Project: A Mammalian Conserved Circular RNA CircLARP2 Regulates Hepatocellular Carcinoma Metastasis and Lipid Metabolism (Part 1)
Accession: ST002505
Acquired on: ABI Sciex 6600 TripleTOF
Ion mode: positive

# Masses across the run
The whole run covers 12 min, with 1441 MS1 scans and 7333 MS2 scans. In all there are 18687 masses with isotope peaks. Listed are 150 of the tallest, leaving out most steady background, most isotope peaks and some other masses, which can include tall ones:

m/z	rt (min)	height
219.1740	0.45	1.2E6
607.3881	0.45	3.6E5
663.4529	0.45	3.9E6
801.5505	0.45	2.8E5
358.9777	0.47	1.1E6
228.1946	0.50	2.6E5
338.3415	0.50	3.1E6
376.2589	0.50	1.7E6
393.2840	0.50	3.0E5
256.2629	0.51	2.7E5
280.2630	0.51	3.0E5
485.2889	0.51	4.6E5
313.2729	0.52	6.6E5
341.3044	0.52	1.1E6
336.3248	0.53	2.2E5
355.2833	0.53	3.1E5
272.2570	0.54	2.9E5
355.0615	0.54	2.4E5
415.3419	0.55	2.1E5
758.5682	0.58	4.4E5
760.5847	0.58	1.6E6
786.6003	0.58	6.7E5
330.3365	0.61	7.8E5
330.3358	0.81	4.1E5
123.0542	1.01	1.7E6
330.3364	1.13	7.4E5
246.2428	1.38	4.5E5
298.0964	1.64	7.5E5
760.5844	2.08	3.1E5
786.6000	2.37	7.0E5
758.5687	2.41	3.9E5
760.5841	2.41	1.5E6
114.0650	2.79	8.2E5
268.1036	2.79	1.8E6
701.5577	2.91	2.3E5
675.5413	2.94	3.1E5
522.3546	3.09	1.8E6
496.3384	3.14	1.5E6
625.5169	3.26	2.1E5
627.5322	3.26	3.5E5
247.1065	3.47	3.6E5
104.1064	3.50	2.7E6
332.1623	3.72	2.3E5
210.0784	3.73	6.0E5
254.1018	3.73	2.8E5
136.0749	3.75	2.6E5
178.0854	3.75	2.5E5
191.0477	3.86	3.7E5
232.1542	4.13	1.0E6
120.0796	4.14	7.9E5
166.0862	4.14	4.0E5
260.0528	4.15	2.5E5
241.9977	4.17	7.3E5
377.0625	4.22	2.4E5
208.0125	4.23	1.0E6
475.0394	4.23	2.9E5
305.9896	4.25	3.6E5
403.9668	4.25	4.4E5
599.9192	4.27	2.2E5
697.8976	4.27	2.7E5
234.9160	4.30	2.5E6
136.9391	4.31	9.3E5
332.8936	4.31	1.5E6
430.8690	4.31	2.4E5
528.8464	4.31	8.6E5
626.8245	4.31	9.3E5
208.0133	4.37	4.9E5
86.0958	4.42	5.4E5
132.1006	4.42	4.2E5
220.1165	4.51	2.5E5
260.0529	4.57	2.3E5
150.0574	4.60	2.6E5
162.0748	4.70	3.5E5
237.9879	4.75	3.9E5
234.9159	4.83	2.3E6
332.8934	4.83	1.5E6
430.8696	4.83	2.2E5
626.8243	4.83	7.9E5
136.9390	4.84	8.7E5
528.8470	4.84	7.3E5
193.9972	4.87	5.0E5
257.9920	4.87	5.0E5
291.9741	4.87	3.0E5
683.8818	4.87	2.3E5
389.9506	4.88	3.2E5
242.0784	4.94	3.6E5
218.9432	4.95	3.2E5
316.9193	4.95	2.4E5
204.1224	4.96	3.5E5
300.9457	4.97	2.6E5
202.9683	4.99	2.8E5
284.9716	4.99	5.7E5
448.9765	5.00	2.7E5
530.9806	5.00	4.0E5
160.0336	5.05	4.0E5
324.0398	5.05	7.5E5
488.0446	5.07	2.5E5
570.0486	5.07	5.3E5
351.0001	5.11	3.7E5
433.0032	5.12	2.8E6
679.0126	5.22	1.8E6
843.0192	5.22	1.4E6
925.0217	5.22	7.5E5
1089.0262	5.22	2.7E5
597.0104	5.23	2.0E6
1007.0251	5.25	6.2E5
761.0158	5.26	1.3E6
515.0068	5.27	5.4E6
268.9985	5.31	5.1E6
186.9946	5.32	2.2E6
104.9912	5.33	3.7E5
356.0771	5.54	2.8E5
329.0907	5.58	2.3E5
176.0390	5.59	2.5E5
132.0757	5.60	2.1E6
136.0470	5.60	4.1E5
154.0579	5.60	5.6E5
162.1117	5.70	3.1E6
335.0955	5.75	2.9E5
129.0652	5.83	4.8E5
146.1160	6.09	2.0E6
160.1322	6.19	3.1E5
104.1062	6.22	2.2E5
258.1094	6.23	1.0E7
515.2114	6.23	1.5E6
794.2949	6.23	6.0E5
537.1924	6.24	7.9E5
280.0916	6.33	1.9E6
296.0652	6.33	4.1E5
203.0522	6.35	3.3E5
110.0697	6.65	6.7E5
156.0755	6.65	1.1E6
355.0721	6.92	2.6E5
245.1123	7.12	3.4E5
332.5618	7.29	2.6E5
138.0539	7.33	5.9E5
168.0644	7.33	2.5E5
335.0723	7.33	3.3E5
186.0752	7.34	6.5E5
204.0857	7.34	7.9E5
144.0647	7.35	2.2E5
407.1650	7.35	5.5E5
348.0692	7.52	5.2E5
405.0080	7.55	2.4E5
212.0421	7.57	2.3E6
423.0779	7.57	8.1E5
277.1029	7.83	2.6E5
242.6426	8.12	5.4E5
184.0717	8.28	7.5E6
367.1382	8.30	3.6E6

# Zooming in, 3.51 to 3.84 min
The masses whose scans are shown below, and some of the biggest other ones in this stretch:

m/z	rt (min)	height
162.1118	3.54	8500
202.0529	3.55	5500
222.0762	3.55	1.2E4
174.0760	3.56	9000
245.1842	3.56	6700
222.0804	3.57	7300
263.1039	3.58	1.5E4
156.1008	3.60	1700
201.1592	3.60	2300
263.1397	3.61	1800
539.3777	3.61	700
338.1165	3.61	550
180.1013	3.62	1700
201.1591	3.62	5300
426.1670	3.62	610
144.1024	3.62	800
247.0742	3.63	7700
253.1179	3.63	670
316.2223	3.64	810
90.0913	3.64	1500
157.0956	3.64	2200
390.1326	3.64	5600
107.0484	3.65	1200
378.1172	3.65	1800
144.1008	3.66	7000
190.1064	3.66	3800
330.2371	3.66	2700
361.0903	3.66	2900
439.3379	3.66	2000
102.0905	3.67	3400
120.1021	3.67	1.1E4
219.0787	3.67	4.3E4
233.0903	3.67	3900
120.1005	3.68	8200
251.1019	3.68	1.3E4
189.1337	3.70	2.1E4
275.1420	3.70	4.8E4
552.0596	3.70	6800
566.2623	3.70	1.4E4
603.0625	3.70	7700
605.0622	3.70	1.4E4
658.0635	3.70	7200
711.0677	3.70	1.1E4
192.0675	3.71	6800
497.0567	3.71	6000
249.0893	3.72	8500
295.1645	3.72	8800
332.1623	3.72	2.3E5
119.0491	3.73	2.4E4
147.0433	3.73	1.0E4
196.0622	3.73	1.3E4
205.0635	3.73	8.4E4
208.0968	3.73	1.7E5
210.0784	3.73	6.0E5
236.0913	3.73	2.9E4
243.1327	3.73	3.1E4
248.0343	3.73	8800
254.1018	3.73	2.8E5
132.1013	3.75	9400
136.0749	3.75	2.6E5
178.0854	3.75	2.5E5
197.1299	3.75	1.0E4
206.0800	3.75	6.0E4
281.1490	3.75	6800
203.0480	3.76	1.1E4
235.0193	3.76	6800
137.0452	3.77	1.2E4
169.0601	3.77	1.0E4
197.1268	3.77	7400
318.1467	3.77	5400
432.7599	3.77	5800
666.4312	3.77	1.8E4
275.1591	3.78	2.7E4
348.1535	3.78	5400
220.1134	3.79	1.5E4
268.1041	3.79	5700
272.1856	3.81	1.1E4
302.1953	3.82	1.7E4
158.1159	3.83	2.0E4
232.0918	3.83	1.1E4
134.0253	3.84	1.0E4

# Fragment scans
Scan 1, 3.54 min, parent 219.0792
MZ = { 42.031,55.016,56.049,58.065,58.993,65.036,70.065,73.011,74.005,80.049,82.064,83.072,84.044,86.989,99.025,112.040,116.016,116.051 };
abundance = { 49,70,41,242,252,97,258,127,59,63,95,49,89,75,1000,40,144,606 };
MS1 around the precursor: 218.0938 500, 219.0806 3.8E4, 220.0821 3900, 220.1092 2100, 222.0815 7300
C8H15N2O3S+; most likely C8H14N2O3S as [M+H]+. No structure assigned. (p = 1.00).
Peak assignments:
- 56.049: C3H6N+
- 58.065: C3H8N+
- 70.065: C4H8N+
- 73.011: C3H5S+
- 74.005: C2H4NS+
- 80.049: C5H6N+
- 82.064: C5H8N+
- 84.044: C4H6NO+
- 86.989: C3H3OS+
- 99.025: C5H7S+
- 112.040: C5H6NO2+
- 116.016: C4H6NOS+
- 116.051: C8H6N+
Possible structures for C8H14N2O3S [M+H]+ (probability):
- CC1(C)NC(C(=O)NCC(=O)O)CS1 (in silico) (11%)
- CCC1NC(C(=O)NCC(=O)O)CS1 (in silico) (6%)
- C=CCSCC(N)C(=O)NCC(=O)O (in silico) (3%)
- other (80%)

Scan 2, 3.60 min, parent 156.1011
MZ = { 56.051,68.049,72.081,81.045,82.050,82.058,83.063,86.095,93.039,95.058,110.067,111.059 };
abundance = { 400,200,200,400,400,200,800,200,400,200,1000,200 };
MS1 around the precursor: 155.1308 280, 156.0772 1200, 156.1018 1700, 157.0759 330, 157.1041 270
By mass alone: 81.045 C4H5N2+, 72.081 C4H10N+.

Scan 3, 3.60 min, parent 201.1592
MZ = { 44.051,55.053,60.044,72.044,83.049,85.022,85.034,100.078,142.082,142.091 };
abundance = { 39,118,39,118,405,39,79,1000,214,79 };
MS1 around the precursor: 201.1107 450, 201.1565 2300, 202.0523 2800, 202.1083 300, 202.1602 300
Ion formula probably C10H21N2O2+. The call may need more than this one scan. Some main peaks are unassigned, so the spectrum may be mixed.

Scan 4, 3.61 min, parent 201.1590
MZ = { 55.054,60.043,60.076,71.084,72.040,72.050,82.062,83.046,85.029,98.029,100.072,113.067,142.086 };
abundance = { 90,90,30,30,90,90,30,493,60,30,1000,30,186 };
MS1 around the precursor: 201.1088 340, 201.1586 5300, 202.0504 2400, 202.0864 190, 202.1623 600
Ion formula probably C10H21N2O2+. The call may need more than this one scan. Some main peaks are unassigned, so the spectrum may be mixed.

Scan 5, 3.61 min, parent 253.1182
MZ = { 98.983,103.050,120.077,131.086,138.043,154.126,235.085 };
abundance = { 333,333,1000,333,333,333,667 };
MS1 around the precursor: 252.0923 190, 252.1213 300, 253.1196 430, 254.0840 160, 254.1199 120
Ion formula probably C12H17N2O4+. This ion alone may not settle the call. (p = 0.61).
Peak assignments:
- 103.050: C3H7N2O2+
- 131.086: C10H11+

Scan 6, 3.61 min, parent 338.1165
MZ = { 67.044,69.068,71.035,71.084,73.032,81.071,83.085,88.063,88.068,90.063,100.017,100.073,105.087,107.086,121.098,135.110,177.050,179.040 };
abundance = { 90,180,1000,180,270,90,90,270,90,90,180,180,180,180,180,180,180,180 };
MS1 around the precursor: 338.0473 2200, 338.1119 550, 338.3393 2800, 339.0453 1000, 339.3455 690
By mass alone: 107.086 C8H11+, 83.085 C6H11+, 81.071 C6H9+, 71.084 C5H11+.

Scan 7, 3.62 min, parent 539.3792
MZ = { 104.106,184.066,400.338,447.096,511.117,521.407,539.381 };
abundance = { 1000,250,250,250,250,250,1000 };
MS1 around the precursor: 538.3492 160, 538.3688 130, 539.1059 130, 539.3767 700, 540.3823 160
Ion formula probably C26H56N2O7P+. This ion alone may not settle the call.

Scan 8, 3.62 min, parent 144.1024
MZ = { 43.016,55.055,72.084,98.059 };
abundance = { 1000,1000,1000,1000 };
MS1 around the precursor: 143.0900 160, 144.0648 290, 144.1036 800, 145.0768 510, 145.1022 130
Ion formula probably C7H14NO2+. (p = 0.63).
Peak assignments:
- 55.055: C4H7+ (loss of C3H7NO2)
- 98.059: C5H8NO+ (loss of C2H6O)

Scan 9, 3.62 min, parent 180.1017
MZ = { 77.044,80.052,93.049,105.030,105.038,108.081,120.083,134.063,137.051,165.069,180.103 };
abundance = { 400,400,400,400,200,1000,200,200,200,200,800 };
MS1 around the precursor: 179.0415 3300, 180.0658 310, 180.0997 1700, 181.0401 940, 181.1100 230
Ion formula probably C10H14NO2+. Some main peaks are unassigned, so the spectrum may be mixed.

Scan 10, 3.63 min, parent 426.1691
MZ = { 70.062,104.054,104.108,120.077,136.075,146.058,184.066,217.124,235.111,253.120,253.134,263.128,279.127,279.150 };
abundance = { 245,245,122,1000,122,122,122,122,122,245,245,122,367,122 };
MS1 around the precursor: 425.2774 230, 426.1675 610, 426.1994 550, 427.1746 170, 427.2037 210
C19H28N3O6S+; most likely C19H27N3O6S as [M+H]+. No structure assigned. A better scan would help confirm this. (p = 0.91) The spectrum may be mixed.
Peak assignments:
- 104.054: C4H10NS+
- 120.077: C3H10N3O2+
- 136.075: C8H10NO+
- 253.134: C16H17N2O+
- 263.128: C15H19O4+
- 279.127: C12H23O5S+
Possible structures for C19H27N3O6S [M+H]+ (probability):
- CSCCC(NC(C)=O)C(=O)NC(Cc1ccccc1)C(=O)NC(CO)C(=O)O (in silico) (21%)
- other (79%)

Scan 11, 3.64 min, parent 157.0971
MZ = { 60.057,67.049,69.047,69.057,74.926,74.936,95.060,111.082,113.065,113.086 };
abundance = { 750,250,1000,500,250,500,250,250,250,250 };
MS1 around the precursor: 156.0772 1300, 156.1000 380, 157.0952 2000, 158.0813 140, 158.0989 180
Ion formula probably C7H13N2O2+. A better scan would help confirm this. Some main peaks are unassigned, so the spectrum may be mixed.

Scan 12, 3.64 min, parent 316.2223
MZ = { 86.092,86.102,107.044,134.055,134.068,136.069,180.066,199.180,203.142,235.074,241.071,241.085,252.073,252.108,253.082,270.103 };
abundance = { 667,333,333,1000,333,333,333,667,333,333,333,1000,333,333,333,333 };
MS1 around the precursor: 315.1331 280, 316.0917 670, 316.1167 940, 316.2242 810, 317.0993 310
Ion formula probably C15H30N3O4+. The call may need more than this one scan. Some main peaks are unassigned, so the spectrum may be mixed. The spectrum may be mixed.

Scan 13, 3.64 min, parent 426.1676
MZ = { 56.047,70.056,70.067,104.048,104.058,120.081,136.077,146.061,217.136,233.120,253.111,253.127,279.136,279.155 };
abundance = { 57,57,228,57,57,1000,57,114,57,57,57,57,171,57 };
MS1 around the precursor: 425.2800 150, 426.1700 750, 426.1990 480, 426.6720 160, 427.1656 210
C19H28N3O6S+; most likely C19H27N3O6S as [M+H]+. No structure assigned. (p = 0.94).
Peak assignments:
- 104.048: C7H6N+
- 120.081: C8H10N+
- 146.061: C9H8NO+
- 217.136: C10H21N2OS+
- 233.120: C11H21O3S+
- 253.111: C10H21O5S+
Possible structures for C19H27N3O6S [M+H]+ (probability):
- CSCCC(NC(C)=O)C(=O)NC(Cc1ccccc1)C(=O)NC(CO)C(=O)O (in silico) (23%)
- other (77%)

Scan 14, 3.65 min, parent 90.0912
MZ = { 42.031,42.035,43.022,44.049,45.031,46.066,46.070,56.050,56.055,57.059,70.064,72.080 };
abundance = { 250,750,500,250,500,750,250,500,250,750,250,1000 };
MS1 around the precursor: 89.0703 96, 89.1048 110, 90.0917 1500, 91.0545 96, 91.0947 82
C4H12NO+; most likely C4H11NO as [M+H]+. No structure assigned. (p = 0.90).
Peak assignments:
- 42.035: C2H4N+
- 44.049: C2H6N+ (loss of C2H6O)
- 46.066: C2H8N+ (loss of C2H4O)
- 56.050: C3H6N+
- 72.080: C4H10N+ (loss of H2O)
Possible structures for C4H11NO [M+H]+ (probability):
- Dimethylethanolamine, CN(C)CCO (32%)
- 3-(methylamino)propan-1-ol, CNCCCO (7%)
- 2-(ethylamino)ethanol, CCNCCO (4%)
- other (57%)

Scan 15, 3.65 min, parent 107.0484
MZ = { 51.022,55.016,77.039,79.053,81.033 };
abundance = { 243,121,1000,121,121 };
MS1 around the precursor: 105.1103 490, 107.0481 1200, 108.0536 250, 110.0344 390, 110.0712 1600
Ion formula C7H7O+; adduct and structure open. (p = 1.00).
Peak assignments:
- 51.022: C4H3+ (loss of C3H4O)
- 77.039: C6H5+ (loss of CH2O)
- 79.053: C6H7+ (loss of CO)
- 81.033: C5H5O+ (loss of C2H2)

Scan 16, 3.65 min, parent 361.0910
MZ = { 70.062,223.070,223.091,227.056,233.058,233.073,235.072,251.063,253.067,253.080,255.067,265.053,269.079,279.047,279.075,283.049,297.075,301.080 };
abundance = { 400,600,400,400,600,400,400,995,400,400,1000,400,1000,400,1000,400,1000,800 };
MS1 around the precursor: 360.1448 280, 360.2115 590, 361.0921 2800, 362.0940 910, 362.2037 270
Ion formula probably C18H17O8+. This ion alone may not settle the call. Some main peaks are unassigned, so the spectrum may be mixed.

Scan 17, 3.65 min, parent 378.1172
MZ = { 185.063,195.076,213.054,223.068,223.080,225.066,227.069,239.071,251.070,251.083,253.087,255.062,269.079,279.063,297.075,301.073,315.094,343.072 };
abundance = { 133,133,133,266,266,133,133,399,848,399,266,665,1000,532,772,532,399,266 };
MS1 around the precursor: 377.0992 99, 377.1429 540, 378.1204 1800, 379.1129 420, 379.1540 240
Ion formula probably C18H20NO8+. (p = 0.80).
Peak assignments:
- 213.054: C13H9O3+
- 223.080: C8H15O7+
- 227.069: C14H11O3+
- 239.071: C15H11O3+
- 251.070: C16H11O3+
- 253.087: C16H13O3+
- 269.079: C16H13O4+
- 279.063: C17H11O4+
- 297.075: C17H13O5+
- 301.073: C16H13O6+ (loss of C2H7NO2)

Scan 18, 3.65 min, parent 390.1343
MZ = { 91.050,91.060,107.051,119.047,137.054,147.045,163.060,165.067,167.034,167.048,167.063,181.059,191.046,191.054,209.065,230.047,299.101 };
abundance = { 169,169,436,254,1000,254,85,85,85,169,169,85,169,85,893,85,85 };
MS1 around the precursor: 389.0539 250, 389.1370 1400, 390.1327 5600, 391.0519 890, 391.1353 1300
Not annotated.

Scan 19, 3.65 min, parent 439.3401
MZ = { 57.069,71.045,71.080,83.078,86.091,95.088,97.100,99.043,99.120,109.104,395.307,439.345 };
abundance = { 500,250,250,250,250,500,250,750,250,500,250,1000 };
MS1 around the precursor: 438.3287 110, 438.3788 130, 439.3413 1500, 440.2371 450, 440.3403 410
Ion formula C26H47O5+; adduct and structure open. A better scan would help confirm this.

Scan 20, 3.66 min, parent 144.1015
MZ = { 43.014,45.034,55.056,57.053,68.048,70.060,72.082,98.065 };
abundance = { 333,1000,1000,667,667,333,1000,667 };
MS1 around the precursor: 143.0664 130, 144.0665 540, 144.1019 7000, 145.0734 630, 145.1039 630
Ion formula probably C7H14NO2+. Some main peaks are unassigned, so the spectrum may be mixed.

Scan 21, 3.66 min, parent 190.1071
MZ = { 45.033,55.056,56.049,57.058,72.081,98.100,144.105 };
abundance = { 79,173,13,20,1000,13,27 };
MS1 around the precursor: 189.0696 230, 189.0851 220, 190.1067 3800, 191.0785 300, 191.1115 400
Ion formula C8H16NO4+; adduct and structure open. (p = 1.00). Class: Carboxylic acids and derivatives.
Peak assignments:
- 45.033: C2H5O+
- 72.081: C4H10N+

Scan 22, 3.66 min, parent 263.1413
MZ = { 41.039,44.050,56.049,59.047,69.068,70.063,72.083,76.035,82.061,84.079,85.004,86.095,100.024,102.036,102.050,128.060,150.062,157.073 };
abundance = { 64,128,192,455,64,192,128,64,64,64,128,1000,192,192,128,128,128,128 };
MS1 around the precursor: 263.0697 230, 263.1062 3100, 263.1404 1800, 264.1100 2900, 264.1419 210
Ion formula probably C11H23N2O3S+. Some main peaks are unassigned, so the spectrum may be mixed. The spectrum may be mixed.

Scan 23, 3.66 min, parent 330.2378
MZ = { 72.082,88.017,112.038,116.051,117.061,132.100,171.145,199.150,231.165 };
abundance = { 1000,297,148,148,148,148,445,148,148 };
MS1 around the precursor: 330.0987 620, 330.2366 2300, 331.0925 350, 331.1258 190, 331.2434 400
Ion formula C16H32N3O4+; adduct and structure open. A better scan would help confirm this. (p = 0.91).
Peak assignments:
- 72.082: C4H10N+
- 112.038: C5H6NO2+
- 116.051: C8H6N+
- 132.100: C6H14NO2+

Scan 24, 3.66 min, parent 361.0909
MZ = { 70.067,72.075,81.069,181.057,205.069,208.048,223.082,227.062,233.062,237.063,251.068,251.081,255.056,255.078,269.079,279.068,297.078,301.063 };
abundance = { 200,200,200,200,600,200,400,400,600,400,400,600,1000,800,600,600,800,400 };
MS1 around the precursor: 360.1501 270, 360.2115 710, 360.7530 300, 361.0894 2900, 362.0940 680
Neutral losses: CH2O2 + H2O to 297.078.

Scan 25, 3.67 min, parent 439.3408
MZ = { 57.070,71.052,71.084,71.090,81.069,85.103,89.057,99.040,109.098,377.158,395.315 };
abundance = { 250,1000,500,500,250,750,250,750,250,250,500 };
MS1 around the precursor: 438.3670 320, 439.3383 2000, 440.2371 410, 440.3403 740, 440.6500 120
By mass alone: 71.084 C5H11+, 57.070 C4H9+.

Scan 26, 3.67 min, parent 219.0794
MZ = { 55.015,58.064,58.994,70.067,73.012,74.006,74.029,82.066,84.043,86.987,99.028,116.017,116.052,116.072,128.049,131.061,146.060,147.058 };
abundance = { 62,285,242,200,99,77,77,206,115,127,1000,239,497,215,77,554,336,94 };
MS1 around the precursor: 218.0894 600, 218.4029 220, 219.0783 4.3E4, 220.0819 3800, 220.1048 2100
C8H15N2O3S+; most likely C8H14N2O3S as [M+H]+. No structure assigned. (p = 0.96).
Peak assignments:
- 58.064: C3H8N+
- 58.994: C2H3S+
- 73.012: C3H5S+
- 74.006: C2H4NS+
- 82.066: C5H8N+
- 84.043: C4H6NO+
- 99.028: C5H7S+
- 116.017: C4H6NOS+
- 116.052: C5H10NS+
- 116.072: C5H10NO2+
- 131.061: C8H7N2+
- 147.058: C5H11N2OS+ (loss of C3H4O2)
Possible structures for C8H14N2O3S [M+H]+ (probability):
- CC1(C)NC(C(=O)NCC(=O)O)CS1 (in silico) (11%)
- CCC1NC(C(=O)NCC(=O)O)CS1 (in silico) (6%)
- C=CCSCC(N)C(=O)NCC(=O)O (in silico) (3%)
- other (80%)

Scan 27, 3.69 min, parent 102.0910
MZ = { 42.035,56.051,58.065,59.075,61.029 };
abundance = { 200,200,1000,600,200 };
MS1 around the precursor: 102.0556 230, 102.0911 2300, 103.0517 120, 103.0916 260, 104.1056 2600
Best structure, with high confidence: Glycine betaine aldehyde, C[N+](C)(C)CC=O (C5H12NO, [M]+). (p = 0.92).
Peak assignments:
- 42.035: C2H4N+ (loss of C3H8O)
- 56.051: C3H6N+ (loss of C2H6O)
- 58.065: C3H8N+ dimethyliminium
Possible structures for C5H12NO [M]+ (probability):
- Glycine betaine aldehyde, C[N+](C)(C)CC=O (92%)
- other (8%)

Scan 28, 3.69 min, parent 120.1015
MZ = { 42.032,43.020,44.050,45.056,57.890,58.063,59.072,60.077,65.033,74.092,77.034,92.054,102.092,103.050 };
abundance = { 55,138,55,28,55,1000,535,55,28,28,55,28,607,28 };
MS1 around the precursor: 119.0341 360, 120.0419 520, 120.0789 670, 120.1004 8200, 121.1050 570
Ion formula C5H14NO2+; adduct and structure open. A better scan would help confirm this. (p = 0.98).
Peak assignments:
- 42.032: C2H4N+
- 44.050: C2H6N+ (loss of C3H8O2)
- 102.092: C5H12NO+ (loss of H2O)
Possible structures for C5H13NO2 [M+H]+ (probability):
- 1-hydroxy-2-(trimethylazaniumyl)ethanolate, C[N+](C)(C)CC([O-])O (17%)
- other (83%)

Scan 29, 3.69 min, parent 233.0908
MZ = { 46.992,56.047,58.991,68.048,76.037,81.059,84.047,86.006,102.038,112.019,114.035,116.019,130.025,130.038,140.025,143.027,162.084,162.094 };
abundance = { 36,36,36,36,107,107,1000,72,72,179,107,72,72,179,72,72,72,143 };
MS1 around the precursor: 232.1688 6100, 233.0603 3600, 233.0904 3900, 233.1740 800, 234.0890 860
Ion formula C12H13N2O3+; adduct and structure open. This ion alone may not settle the call. Some main peaks are unassigned, so the spectrum may be mixed. The spectrum may be mixed.

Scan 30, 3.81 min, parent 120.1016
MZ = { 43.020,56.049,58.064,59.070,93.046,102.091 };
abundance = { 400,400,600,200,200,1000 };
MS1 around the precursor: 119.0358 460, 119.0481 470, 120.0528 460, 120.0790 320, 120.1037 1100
Ion formula C5H14NO2+; adduct and structure open. (p = 1.00).
Peak assignments:
- 56.049: C3H6N+
- 58.064: C3H8N+ (loss of C2H6O2)
- 102.091: C5H12NO+ (loss of H2O)
Possible structures for C5H13NO2 [M+H]+ (probability):
- 1-hydroxy-2-(trimethylazaniumyl)ethanolate, C[N+](C)(C)CC([O-])O (18%)
- other (82%)

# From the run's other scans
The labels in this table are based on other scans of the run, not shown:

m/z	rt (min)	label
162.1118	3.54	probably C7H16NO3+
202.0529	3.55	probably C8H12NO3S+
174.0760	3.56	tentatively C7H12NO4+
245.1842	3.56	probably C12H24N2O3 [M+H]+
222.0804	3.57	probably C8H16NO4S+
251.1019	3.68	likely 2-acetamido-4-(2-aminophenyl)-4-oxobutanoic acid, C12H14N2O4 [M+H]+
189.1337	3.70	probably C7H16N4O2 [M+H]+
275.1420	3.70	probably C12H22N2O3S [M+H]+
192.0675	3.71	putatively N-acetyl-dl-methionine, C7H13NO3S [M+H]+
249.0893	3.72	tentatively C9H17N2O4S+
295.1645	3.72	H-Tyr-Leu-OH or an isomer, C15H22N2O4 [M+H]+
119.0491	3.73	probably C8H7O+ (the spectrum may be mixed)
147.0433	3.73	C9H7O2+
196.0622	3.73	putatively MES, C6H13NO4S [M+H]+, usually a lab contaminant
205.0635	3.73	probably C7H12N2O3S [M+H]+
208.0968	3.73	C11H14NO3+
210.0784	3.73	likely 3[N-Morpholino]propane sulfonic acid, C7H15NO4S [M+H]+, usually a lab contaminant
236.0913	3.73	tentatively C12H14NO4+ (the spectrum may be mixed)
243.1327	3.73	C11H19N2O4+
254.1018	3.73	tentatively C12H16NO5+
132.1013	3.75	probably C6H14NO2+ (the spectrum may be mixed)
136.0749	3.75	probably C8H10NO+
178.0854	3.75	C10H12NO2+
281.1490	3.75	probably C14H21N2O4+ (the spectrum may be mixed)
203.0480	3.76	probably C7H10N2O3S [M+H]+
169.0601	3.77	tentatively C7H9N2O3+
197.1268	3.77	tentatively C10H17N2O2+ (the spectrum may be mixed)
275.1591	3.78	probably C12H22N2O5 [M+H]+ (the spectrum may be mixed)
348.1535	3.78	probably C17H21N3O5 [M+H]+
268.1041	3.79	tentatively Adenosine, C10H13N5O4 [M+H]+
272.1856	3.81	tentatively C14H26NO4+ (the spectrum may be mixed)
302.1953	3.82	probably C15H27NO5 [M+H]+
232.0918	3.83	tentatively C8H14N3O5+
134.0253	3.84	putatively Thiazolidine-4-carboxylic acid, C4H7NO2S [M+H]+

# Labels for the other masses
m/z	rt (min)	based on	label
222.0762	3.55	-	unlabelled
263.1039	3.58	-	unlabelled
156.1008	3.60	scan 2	unlabelled
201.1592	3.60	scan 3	tentatively C10H21N2O2+ (the spectrum may be mixed)
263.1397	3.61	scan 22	tentatively C11H23N2O3S+ (the spectrum may be mixed)
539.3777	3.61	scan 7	tentatively C26H56N2O7P+
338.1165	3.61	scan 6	unlabelled
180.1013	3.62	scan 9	tentatively C10H14NO2+ (the spectrum may be mixed)
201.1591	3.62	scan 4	tentatively C10H21N2O2+ (the spectrum may be mixed)
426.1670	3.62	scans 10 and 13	probably C19H27N3O6S [M+H]+ (the spectrum may be mixed)
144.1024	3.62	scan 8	tentatively C7H14NO2+
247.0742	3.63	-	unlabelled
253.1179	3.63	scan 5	tentatively C12H17N2O4+
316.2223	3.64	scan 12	tentatively C15H30N3O4+ (the spectrum may be mixed)
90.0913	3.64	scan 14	probably C4H11NO [M+H]+
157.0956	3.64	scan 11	tentatively C7H13N2O2+ (the spectrum may be mixed)
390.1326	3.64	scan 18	unlabelled
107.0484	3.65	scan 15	C7H7O+
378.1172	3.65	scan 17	tentatively C18H20NO8+
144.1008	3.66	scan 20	tentatively C7H14NO2+ (the spectrum may be mixed)
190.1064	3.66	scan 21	C8H16NO4+
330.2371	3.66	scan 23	probably C16H32N3O4+
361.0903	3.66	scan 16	tentatively C18H17O8+ (the spectrum may be mixed)
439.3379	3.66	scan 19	probably C26H47O5+
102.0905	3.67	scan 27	Glycine betaine aldehyde, C5H12NO [M]+
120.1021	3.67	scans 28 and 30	probably C5H14NO2+
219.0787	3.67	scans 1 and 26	probably C8H14N2O3S [M+H]+
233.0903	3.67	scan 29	probably C12H13N2O3+ (the spectrum may be mixed)
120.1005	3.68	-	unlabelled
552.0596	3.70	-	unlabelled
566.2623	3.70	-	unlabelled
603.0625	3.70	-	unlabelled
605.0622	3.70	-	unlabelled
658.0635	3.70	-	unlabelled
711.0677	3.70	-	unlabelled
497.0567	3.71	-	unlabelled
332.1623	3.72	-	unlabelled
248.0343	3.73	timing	probably [M+K]+ of the molecule that gives 210.0784 (likely 3[N-Morpholino]propane sulfonic acid), usually a lab contaminant
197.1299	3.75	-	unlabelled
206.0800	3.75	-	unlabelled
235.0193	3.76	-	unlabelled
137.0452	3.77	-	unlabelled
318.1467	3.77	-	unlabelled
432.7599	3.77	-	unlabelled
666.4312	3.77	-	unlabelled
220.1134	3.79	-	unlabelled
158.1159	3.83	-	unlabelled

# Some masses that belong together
- At 3.73 min, 2 masses probably come from one molecule, likely 3[N-Morpholino]propane sulfonic acid (C7H15NO4S), usually a lab contaminant: 210.0784 [M+H]+ and 248.0343 [M+K]+.